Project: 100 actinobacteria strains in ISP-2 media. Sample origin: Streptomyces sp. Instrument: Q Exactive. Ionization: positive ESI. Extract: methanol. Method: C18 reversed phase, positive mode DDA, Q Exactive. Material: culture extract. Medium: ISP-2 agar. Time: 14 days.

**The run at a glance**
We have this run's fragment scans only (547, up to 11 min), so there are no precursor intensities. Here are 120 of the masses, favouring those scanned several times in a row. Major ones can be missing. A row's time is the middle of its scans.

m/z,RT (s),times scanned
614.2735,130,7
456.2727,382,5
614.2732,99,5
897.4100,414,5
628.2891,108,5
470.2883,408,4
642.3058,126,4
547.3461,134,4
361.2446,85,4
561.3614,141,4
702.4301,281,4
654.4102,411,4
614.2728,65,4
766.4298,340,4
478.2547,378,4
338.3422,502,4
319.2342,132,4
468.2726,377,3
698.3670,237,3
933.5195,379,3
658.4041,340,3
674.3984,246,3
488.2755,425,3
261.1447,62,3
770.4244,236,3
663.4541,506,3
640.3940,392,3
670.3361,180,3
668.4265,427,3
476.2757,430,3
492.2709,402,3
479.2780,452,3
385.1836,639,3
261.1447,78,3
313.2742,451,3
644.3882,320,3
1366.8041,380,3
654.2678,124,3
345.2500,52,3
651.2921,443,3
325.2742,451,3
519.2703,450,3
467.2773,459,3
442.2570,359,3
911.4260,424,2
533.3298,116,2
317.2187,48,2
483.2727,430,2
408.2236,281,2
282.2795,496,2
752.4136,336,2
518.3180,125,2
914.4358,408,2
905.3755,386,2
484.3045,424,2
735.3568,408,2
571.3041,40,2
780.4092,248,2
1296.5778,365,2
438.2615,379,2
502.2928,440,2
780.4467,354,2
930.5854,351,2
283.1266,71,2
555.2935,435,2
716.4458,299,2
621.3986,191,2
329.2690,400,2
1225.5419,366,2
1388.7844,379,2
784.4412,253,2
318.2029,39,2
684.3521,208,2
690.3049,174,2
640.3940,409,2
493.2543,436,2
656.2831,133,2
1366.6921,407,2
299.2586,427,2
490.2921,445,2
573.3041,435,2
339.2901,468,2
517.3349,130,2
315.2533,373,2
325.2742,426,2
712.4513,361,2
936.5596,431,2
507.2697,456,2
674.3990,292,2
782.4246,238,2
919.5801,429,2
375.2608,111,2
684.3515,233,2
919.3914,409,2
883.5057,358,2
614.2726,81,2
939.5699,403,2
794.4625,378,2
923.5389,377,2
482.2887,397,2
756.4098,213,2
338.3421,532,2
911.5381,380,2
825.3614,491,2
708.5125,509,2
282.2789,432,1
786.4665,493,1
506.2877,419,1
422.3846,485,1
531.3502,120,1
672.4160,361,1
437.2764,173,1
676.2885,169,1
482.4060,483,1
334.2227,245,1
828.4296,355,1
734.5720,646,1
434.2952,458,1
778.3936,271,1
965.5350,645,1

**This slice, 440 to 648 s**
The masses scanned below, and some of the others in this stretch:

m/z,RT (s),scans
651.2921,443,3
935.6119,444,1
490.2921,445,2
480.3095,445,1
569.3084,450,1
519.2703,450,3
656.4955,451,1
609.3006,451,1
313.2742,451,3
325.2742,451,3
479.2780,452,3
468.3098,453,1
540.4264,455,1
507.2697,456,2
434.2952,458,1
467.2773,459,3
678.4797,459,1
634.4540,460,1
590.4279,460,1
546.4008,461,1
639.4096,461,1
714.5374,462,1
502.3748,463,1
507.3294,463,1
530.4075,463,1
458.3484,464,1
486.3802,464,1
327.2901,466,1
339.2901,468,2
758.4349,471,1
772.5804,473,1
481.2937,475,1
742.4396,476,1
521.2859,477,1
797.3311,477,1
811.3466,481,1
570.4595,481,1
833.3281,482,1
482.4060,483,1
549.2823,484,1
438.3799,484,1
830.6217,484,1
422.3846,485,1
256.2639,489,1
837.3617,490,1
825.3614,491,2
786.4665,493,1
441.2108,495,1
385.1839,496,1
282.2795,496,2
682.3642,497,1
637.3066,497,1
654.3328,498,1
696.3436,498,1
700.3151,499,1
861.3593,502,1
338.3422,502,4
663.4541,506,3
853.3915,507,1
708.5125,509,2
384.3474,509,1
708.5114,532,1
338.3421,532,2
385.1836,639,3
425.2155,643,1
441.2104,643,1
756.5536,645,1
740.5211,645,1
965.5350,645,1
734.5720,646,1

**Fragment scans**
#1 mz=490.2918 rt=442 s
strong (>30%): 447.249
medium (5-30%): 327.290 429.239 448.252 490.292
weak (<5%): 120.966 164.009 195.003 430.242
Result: Tentatively the lipid LPE 17:0 (C22H46NO7P, [M+Na]+).
Assigned peaks:
m/z 327.290 C20H39O3+
m/z 429.239 C20H39NaO6P+ loss of C2H7NO
m/z 447.249 C20H41NaO7P+ loss of C2H5N
m/z 490.292 C22H46NNaO7P+ (precursor)

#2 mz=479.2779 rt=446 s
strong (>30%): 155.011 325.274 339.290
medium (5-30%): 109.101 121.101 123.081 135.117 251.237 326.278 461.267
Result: Tentatively the lipid LPG 17:1 (C23H45O9P, [M+H-H2O]+).
Assigned peaks:
m/z 109.101 C8H13+
m/z 121.101 C9H13+
m/z 123.081 C8H11O+
m/z 135.117 C10H15+
m/z 155.011 C3H8O5P+
m/z 251.237 C17H31O+
m/z 325.274 C20H37O3+
m/z 339.290 C21H39O3+
m/z 461.267 C23H42O7P+ loss of H2O

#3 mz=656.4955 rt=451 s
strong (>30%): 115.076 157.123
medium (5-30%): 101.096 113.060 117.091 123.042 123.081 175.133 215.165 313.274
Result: Likely formula C33H66O11 ([M+NH4]+, ion C33H70NO11+). A better scan would help confirm this.
Assigned peaks:
m/z 101.096 C6H13O+
m/z 113.060 C6H9O2+
m/z 115.076 C6H11O2+
m/z 117.091 C6H13O2+
m/z 123.081 C8H11O+
m/z 157.123 C9H17O2+
m/z 175.133 C9H19O3+
m/z 215.165 C12H23O3+
m/z 313.274 C19H37O3+
Candidates for C33H66O11 [M+NH4]+, with the chance of each:
C=CCOCC(C)OCC(C)OCC(C)OCC(C)OCC(C)OCC(C)OCC(C)OCC(C)OCC(C)OCC(C)O (in silico), p=0.06
C=CCOC(C)COC(C)COC(C)COC(C)COC(C)COC(C)COC(C)COC(C)COC(C)COC(C)CO (in silico), p=0.05
C=CCOCCCOCCCOCCCOCCCOCCCOCCCOCCCOCCCOCCCOCC(C)O, p=0.04
something else, p=0.85

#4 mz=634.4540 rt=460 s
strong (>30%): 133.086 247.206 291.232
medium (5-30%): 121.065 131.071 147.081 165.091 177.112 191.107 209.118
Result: [M+NH4]+ of C33H60O10; best candidate, uncertain: Nonoxynol-9, CCCCCCCCCc1ccc(OCCOCCOCCOCCOCCOCCOCCOCCOCCO)cc1.
Assigned peaks:
m/z 121.065 C8H9O+
m/z 131.071 C6H11O3+
m/z 133.086 C6H13O3+
m/z 147.081 C10H11O+
m/z 165.091 C10H13O2+
m/z 177.112 C8H17O4+
m/z 191.107 C12H15O2+
m/z 209.118 C12H17O3+
m/z 247.206 C17H27O+
m/z 291.232 C19H31O2+
Candidates for C33H60O10 [M+NH4]+, with the chance of each:
Nonoxynol-9, CCCCCCCCCc1ccc(OCCOCCOCCOCCOCCOCCOCCOCCOCCO)cc1, p=0.65
CCC(C)CC(C)(CC)c1ccc(OCCOCCOCCOCCOCCOCCOCCOCCOCCO)cc1, p=0.06
CCC(C)CCC(CC)c1ccc(OCCOCCOCCOCCOCCOCCOCCOCCOCCO)cc1, p=0.05
CCCCCCC(C)(C)c1ccc(OCCOCCOCCOCCOCCOCCOCCOCCOCCO)cc1, p=0.04
something else, p=0.20

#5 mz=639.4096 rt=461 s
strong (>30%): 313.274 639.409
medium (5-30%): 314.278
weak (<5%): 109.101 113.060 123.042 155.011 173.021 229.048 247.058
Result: Elutes with scan 4, and together they fit one molecule, C33H60O10, as [M+NH4]+ there and [M+Na]+ here. [M+Na]+ of C33H60O10; best candidate, uncertain: Nonoxynol-9, CCCCCCCCCc1ccc(OCCOCCOCCOCCOCCOCCOCCOCCOCCO)cc1. This ion alone may not settle the call.
Assigned peaks:
m/z 313.274 C19H37O3+
m/z 639.409 C33H60NaO10+ (precursor)

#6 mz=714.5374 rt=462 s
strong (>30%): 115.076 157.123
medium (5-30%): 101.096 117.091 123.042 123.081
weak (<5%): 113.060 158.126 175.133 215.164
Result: Best ion formula, uncertain: C36H76NO12+.
Assigned peaks:
m/z 101.096 C6H13O+
m/z 113.060 C6H9O2+
m/z 115.076 C6H11O2+
m/z 117.091 C6H13O2+
m/z 123.081 C8H11O+
m/z 157.123 C9H17O2+
m/z 215.164 C12H23O3+
Candidates for C36H72O12 [M+NH4]+, with the chance of each:
C=CCOCC(C)OCC(C)OCC(C)OCC(C)OCC(C)OCC(C)OCC(C)OCC(C)OCC(C)OCC(C)OCC(C)O (in silico), p=0.09
C=CCOC(C)COC(C)COC(C)COC(C)COC(C)COC(C)COC(C)COC(C)COC(C)COC(C)COC(C)CO (in silico), p=0.04
something else, p=0.87

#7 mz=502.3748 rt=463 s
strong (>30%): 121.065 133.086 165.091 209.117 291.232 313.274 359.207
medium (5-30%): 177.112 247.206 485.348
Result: Tentatively CCCCCCCCCc1ccc(OCCOCCOCCOCCOCCOCCO)cc1 or a related isomer (C27H48O7, [M+NH4]+).
Assigned peaks:
m/z 121.065 C8H9O+
m/z 165.091 C10H13O2+
m/z 209.117 C12H17O3+
m/z 247.206 C17H27O+
m/z 313.274 C19H37O3+
m/z 359.207 C18H31O7+
m/z 485.348 C27H49O7+ loss of NH3
Candidates for C27H48O7 [M+NH4]+, with the chance of each:
CCCCCCCCCc1ccc(OCCOCCOCCOCCOCCOCCO)cc1, p=0.37
CCCCCCC(C)(C)c1ccc(OCCOCCOCCOCCOCCOCCO)cc1, p=0.29
CCC(C)CCC(CC)c1ccc(OCCOCCOCCOCCOCCOCCO)cc1, p=0.04
something else, p=0.30

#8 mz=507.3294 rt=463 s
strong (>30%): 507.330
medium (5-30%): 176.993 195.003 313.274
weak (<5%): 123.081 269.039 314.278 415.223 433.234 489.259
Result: Appears at about the same time as scan 7, and the two masses fit one molecule, C27H48O7, as [M+NH4]+ there and [M+Na]+ here. That would make the ion C27H48NaO7+.

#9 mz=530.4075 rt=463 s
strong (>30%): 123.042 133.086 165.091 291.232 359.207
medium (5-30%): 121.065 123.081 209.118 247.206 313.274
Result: Low-mass fragments fit 133.086 C6H13O3+, 123.081 C8H11O+, 121.065 C8H9O+. Candidate ion formulas, none certain: C29H56NO7+ 0.11. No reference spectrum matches.

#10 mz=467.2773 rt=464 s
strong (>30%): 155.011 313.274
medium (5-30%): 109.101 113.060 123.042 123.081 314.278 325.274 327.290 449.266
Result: Probably LPG 16:0, C22H45O9P, as [M+H-H2O]+.
Assigned peaks:
m/z 109.101 C8H13+
m/z 113.060 C6H9O2+
m/z 123.081 C8H11O+
m/z 155.011 C3H8O5P+
m/z 313.274 C19H37O3+
m/z 325.274 C20H37O3+
m/z 327.290 C20H39O3+
m/z 449.266 C22H42O7P+ loss of H2O

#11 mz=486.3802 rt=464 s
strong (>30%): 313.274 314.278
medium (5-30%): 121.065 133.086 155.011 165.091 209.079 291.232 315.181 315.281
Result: Likely formula C27H48O6 ([M+NH4]+, ion C27H52NO6+). A better scan would help confirm this.
Assigned peaks:
m/z 121.065 C8H9O+
m/z 165.091 C10H13O2+
m/z 313.274 C19H37O3+
m/z 315.181 C16H27O6+

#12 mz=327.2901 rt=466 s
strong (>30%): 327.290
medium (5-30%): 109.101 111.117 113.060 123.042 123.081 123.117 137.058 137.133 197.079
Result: Best ion formula, uncertain: C20H39O3+.
Assigned peaks:
m/z 109.101 C8H13+
m/z 111.117 C8H15+
m/z 113.060 C6H9O2+
m/z 123.081 C8H11O+
m/z 123.117 C9H15+
m/z 137.133 C10H17+
m/z 327.290 C20H39O3+ (precursor)

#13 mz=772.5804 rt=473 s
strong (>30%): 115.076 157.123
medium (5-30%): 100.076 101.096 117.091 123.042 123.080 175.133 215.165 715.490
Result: Best ion formula, uncertain: C39H82NO13+.
Assigned peaks:
m/z 101.096 C6H13O+
m/z 115.076 C6H11O2+
m/z 117.091 C6H13O2+
m/z 123.080 C8H11O+
m/z 157.123 C9H17O2+
m/z 175.133 C9H19O3+
m/z 215.165 C12H23O3+
Candidates for C39H78O13 [M+NH4]+, with the chance of each:
C=CCOCC(C)OCC(C)OCC(C)OCC(C)OCC(C)OCC(C)OCC(C)OCC(C)OCC(C)OCC(C)OCC(C)OCC(C)O (in silico), p=0.09
C=CCOC(C)COC(C)COC(C)COC(C)COC(C)COC(C)COC(C)COC(C)COC(C)COC(C)COC(C)COC(C)CO (in silico), p=0.04
something else, p=0.87

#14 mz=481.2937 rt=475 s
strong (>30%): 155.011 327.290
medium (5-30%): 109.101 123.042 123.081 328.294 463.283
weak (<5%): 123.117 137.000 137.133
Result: Best ion formula, uncertain: C23H46O8P+.
Assigned peaks:
m/z 109.101 C8H13+
m/z 123.081 C8H11O+
m/z 123.117 C9H15+
m/z 137.000 C3H6O4P+
m/z 155.011 C3H8O5P+
m/z 327.290 C20H39O3+
m/z 463.283 C23H44O7P+ loss of H2O

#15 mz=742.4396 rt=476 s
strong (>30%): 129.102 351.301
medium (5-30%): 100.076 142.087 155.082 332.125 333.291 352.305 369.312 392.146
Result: Likely Nocardimicin C, CCCCCCCCCCCC(OC(=O)C(CCCCN(O)C(C)=O)NC(=O)c1coc(-c2ccccc2O)n1)C(C)C(=O)NC1CCCCNC1=O or a close isomer (C39H59N5O9, [M+H]+).
Assigned peaks:
m/z 100.076 C5H10NO+
m/z 129.102 C6H13N2O+
m/z 142.087 C7H12NO2+
m/z 155.082 C7H11N2O2+
m/z 332.125 C16H18N3O5+
m/z 333.291 C21H37N2O+
m/z 351.301 C21H39N2O2+
m/z 369.312 C21H41N2O3+

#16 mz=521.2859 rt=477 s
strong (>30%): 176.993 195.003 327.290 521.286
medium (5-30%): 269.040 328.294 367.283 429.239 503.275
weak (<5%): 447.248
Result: Precursor loses H2O to 503.275. Candidate ion formulas, none certain: C28H42FN2O4S+ 0.10. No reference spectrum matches.

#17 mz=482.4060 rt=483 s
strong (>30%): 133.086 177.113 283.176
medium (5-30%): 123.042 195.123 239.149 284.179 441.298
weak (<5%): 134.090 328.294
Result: Likely formula C25H52O7 ([M+NH4]+, ion C25H56NO7+).
Assigned peaks:
m/z 195.123 C8H19O5+
m/z 239.149 C10H23O6+
m/z 283.176 C12H27O7+
Candidates for C25H52O7 [M+NH4]+, with the chance of each:
CCCCCCCCCCCCCOCCOCCOCCOCCOCCOCCO, p=0.24
CCCCCCCCCCCC(C)OCCOCCOCCOCCOCCOCCO (in silico), p=0.08
something else, p=0.68

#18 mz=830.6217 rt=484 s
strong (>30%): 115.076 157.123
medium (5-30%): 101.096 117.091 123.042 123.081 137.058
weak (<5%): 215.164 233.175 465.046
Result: Best ion formula, uncertain: C42H88NO14+.
Assigned peaks:
m/z 101.096 C6H13O+
m/z 115.076 C6H11O2+
m/z 117.091 C6H13O2+
m/z 123.081 C8H11O+
m/z 157.123 C9H17O2+
m/z 215.164 C12H23O3+
m/z 233.175 C12H25O4+
Candidates for C42H84O14 [M+NH4]+, with the chance of each:
C=CCOC(C)COC(C)COC(C)COC(C)COC(C)COC(C)COC(C)COC(C)COC(C)COC(C)COC(C)COC(C)COC(C)CO (in silico), p=0.06
C=CCOCC(C)OCC(C)OCC(C)OCC(C)OCC(C)OCC(C)OCC(C)OCC(C)OCC(C)OCC(C)OCC(C)OCC(C)OCC(C)O (in silico), p=0.06
something else, p=0.88

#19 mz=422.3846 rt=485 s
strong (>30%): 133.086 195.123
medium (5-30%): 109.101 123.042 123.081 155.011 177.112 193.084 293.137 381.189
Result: Likely formula C23H48O5 ([M+NH4]+, ion C23H52NO5+).
Assigned peaks:
m/z 109.101 C8H13+
m/z 123.081 C8H11O+
m/z 195.123 C8H19O5+
Candidates for C23H48O5 [M+NH4]+, with the chance of each:
2-[2-[2-(2-pentadecoxyethoxy)ethoxy]ethoxy]ethanol, CCCCCCCCCCCCCCCOCCOCCOCCOCCO, p=0.48
something else, p=0.52

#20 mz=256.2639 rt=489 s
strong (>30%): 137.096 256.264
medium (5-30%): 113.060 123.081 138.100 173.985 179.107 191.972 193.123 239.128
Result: Best ion formula, uncertain: C16H34NO+. The call may need more than this one scan.

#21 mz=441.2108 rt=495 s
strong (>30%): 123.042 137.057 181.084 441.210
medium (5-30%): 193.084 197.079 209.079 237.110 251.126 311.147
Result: Likely formula C20H34O9 ([M+Na]+, ion C20H34NaO9+).
Assigned peaks:
m/z 123.042 C5H8NaO2+
m/z 137.057 C6H10NaO2+
m/z 181.084 C8H14NaO3+
m/z 193.084 C9H14NaO3+
m/z 197.079 C8H14NaO4+
m/z 209.079 C9H14NaO4+
m/z 237.110 C11H18NaO4+
m/z 251.126 C12H20NaO4+
m/z 311.147 C14H24NaO6+
m/z 441.210 C20H34NaO9+ (precursor)

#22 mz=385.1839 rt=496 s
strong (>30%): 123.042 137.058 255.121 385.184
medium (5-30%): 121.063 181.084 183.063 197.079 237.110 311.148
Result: Best ion formula, uncertain: C17H30NaO8+.
Assigned peaks:
m/z 121.063 C6H10NaO+
m/z 123.042 C5H8NaO2+
m/z 137.058 C6H10NaO2+
m/z 181.084 C8H14NaO3+
m/z 183.063 C7H12NaO4+
m/z 197.079 C8H14NaO4+
m/z 237.110 C11H18NaO4+
m/z 255.121 C11H20NaO5+
m/z 311.148 C14H24NaO6+ loss of C3H6O2
m/z 385.184 C17H30NaO8+ (precursor)

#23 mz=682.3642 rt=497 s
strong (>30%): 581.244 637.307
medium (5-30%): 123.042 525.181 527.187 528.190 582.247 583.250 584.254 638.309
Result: Precursor loses C2H7N to 637.307. No formula scored well. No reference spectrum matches.

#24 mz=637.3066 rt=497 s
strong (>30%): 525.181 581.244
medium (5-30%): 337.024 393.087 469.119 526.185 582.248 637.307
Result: Best ion formula, uncertain: C33H51O8P2+.
Assigned peaks:
m/z 337.024 C11H15O8P2+
m/z 393.087 C15H23O8P2+
m/z 469.119 C21H27O8P2+
m/z 525.181 C25H35O8P2+
m/z 581.244 C29H43O8P2+ loss of C4H8
m/z 637.307 C33H51O8P2+ (precursor)
Candidates for C33H50O8P2 [M+H]+, with the chance of each:
CC(C)(C)c1ccc(OP2(=O)OCC3(CO2)COP(=O)(Oc2ccc(C(C)(C)C)cc2C(C)(C)C)OC3)c(C(C)(C)C)c1, p=0.47
something else, p=0.53

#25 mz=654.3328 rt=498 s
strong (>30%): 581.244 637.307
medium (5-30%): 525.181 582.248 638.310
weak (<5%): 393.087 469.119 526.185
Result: Best ion formula, uncertain: C33H54NO8P2+. The call may need more than this one scan.
Assigned peaks:
m/z 525.181 C25H35O8P2+
m/z 581.244 C29H43O8P2+ loss of C4H11N
m/z 637.307 C33H51O8P2+ loss of NH3
Candidates for C33H50O8P2 [M+NH4]+, with the chance of each:
CC(C)(C)c1ccc(OP2(=O)OCC3(CO2)COP(=O)(Oc2ccc(C(C)(C)C)cc2C(C)(C)C)OC3)c(C(C)(C)C)c1, p=0.34
something else, p=0.66

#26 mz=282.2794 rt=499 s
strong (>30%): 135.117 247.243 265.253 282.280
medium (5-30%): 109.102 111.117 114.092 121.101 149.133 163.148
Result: Tentatively the lipid FA 18:1 amide (C18H35NO, [M+H]+).
Assigned peaks:
m/z 109.102 C8H13+
m/z 111.117 C8H15+
m/z 114.092 C6H12NO+
m/z 121.101 C9H13+
m/z 135.117 C10H15+
m/z 149.133 C11H17+
m/z 247.243 C18H31+ loss of H2O + NH3
m/z 265.253 C18H33O+ loss of NH3
m/z 282.280 C18H36NO+ (precursor)

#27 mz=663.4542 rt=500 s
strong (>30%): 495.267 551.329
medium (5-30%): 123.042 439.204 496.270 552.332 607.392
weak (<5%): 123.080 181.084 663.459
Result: [M+H]+ of C42H63O4P, probably Tris(2,4-di-tert-butylphenyl)phosphate, CC(C)(C)c1ccc(OP(=O)(Oc2ccc(C(C)(C)C)cc2C(C)(C)C)Oc2ccc(C(C)(C)C)cc2C(C)(C)C)c(C(C)(C)C)c1. Likely class: Organic phosphoric acids and derivatives.
Assigned peaks:
m/z 439.204 C26H32O4P+
m/z 495.267 C30H40O4P+
m/z 551.329 C34H48O4P+
m/z 607.392 C38H56O4P+ loss of C4H8
m/z 663.459 C42H64O4P+ (precursor)
Candidates for C42H63O4P [M+H]+, with the chance of each:
Tris(2,4-di-tert-butylphenyl)phosphate, CC(C)(C)c1ccc(OP(=O)(Oc2ccc(C(C)(C)C)cc2C(C)(C)C)Oc2ccc(C(C)(C)C)cc2C(C)(C)C)c(C(C)(C)C)c1, p=0.81
something else, p=0.19

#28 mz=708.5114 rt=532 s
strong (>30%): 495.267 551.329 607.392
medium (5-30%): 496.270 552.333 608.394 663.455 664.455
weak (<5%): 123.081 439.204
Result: Precursor loses C2H7N to 663.455. Candidate ion formulas, none certain: C37H76NO7P2+ 0.20. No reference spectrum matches.

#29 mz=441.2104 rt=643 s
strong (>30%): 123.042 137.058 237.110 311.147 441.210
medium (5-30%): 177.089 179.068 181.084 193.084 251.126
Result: Likely formula C20H34O9 ([M+Na]+, ion C20H34NaO9+).
Assigned peaks:
m/z 123.042 C5H8NaO2+
m/z 137.058 C6H10NaO2+
m/z 177.089 C9H14NaO2+
m/z 179.068 C8H12NaO3+
m/z 181.084 C8H14NaO3+
m/z 193.084 C9H14NaO3+
m/z 237.110 C11H18NaO4+
m/z 251.126 C12H20NaO4+
m/z 311.147 C14H24NaO6+
m/z 441.210 C20H34NaO9+ (precursor)

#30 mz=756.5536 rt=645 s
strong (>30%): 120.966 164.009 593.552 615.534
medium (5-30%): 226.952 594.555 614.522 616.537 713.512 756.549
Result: Likely formula C40H80NO8P ([M+Na]+, ion C40H80NNaO8P+).
Assigned peaks:
m/z 164.009 C2H8NNaO4P+
m/z 615.534 C38H72NaO4+
m/z 713.512 C38H75NaO8P+ loss of C2H5N
m/z 756.549 C40H80NNaO8P+ (precursor)

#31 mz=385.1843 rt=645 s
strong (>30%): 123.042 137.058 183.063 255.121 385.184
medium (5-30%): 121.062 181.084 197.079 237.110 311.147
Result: Best ion formula, uncertain: C17H30NaO8+.
Assigned peaks:
m/z 121.062 C6H10NaO+
m/z 123.042 C5H8NaO2+
m/z 137.058 C6H10NaO2+
m/z 181.084 C8H14NaO3+
m/z 183.063 C7H12NaO4+
m/z 197.079 C8H14NaO4+
m/z 237.110 C11H18NaO4+
m/z 255.121 C11H20NaO5+
m/z 311.147 C14H24NaO6+ loss of C3H6O2
m/z 385.184 C17H30NaO8+ (precursor)

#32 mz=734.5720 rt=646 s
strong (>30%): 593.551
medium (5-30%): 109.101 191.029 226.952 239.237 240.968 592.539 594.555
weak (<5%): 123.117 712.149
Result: Appears at about the same time as scan 30, and together they fit one molecule, C40H80NO8P, as [M+Na]+ there and [M+H]+ here. PE 35:0, C40H80NO8P, [M+H]+; phosphatidylethanolamine by its class-specific fragments.
Assigned peaks:
m/z 109.101 C8H13+
m/z 123.117 C9H15+
m/z 239.237 C16H31O+
m/z 593.551 C38H73O4+

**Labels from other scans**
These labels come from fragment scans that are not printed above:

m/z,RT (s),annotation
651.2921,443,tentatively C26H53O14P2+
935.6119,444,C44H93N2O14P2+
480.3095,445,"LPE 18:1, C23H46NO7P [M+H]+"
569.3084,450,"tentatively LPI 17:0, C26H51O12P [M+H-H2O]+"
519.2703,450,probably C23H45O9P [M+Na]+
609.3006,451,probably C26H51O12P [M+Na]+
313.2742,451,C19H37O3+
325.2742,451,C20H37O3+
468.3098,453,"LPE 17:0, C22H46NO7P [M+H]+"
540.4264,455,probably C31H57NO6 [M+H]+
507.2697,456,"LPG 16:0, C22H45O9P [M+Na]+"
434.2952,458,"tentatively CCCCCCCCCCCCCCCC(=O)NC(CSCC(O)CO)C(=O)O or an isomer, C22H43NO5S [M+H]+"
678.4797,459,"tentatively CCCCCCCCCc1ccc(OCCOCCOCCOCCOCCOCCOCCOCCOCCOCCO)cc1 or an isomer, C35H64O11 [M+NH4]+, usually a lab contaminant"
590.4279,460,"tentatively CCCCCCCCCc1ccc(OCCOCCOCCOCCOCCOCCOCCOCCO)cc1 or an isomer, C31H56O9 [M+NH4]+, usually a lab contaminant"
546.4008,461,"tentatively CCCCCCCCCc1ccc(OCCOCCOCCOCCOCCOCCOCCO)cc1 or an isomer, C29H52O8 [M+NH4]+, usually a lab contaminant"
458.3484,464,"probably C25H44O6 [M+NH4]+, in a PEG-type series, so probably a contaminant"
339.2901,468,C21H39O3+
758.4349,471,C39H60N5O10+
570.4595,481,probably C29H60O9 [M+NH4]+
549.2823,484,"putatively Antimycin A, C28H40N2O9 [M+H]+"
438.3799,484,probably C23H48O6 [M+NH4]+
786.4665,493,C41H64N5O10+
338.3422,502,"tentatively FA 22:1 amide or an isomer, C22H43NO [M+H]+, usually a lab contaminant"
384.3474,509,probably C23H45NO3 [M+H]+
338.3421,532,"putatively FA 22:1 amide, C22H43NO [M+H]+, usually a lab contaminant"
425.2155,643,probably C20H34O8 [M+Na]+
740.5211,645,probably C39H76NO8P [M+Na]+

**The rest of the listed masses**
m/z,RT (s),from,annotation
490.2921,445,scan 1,"tentatively LPE 17:0, C22H46NO7P [M+Na]+"
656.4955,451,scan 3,probably C33H66O11 [M+NH4]+
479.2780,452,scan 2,"tentatively LPG 17:1, C23H45O9P [M+H-H2O]+"
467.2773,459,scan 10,"likely LPG 16:0, C22H45O9P [M+H-H2O]+"
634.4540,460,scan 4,"tentatively Nonoxynol-9, C33H60O10 [M+NH4]+, usually a lab contaminant"
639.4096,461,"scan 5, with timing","probably [M+Na]+ of the molecule that gives 634.4540 (tentatively Nonoxynol-9), usually a lab contaminant"
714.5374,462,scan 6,tentatively C36H76NO12+
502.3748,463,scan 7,"tentatively CCCCCCCCCc1ccc(OCCOCCOCCOCCOCCOCCO)cc1 or an isomer, C27H48O7 [M+NH4]+, usually a lab contaminant"
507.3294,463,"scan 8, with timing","probably [M+Na]+ of the molecule that gives 502.3748 (tentatively CCCCCCCCCc1ccc(OCCOCCOCCOCCOCCOCCO)cc1 or an isomer), usually a lab contaminant"
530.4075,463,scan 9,unassigned
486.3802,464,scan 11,probably C27H48O6 [M+NH4]+
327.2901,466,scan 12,tentatively C20H39O3+
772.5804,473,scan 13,tentatively C39H82NO13+
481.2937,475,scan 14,tentatively C23H46O8P+
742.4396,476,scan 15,"likely Nocardimicin C or an isomer, C39H59N5O9 [M+H]+"
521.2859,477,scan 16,unassigned
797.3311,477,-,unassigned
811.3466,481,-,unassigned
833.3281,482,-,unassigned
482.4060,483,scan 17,probably C25H52O7 [M+NH4]+
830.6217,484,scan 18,tentatively C42H88NO14+
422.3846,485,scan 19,probably C23H48O5 [M+NH4]+
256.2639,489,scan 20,tentatively C16H34NO+
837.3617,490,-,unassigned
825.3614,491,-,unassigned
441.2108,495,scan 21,probably C20H34O9 [M+Na]+
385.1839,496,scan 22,tentatively C17H30NaO8+
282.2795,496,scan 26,"tentatively FA 18:1 amide, C18H35NO [M+H]+, usually a lab contaminant"
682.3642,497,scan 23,unassigned
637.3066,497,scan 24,tentatively C33H51O8P2+
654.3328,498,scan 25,tentatively C33H54NO8P2+
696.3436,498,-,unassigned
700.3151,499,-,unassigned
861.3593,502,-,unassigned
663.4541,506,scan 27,"likely Tris(2,4-di-tert-butylphenyl)phosphate, C42H63O4P [M+H]+, usually a lab contaminant"
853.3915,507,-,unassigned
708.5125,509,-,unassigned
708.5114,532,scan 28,unassigned
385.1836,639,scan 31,tentatively C17H30NaO8+
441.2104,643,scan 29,probably C20H34O9 [M+Na]+
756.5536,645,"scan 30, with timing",probably [M+Na]+ of the molecule that gives 734.5720 (PE 35:0)
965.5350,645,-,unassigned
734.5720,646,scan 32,"PE 35:0, C40H80NO8P [M+H]+"

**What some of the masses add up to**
- At 460 s, 2 masses probably come from one molecule, tentatively Nonoxynol-9 (C33H60O10), usually a lab contaminant: 634.4540 [M+NH4]+ and 639.4096 [M+Na]+.
- At 463 s, 2 masses probably come from one molecule, tentatively CCCCCCCCCc1ccc(OCCOCCOCCOCCOCCOCCO)cc1 or an isomer (C27H48O7), usually a lab contaminant: 502.3748 [M+NH4]+ and 507.3294 [M+Na]+.
- At 646 s, 2 masses probably come from one molecule, PE 35:0 (C40H80NO8P): 734.5720 [M+H]+ and 756.5536 [M+Na]+.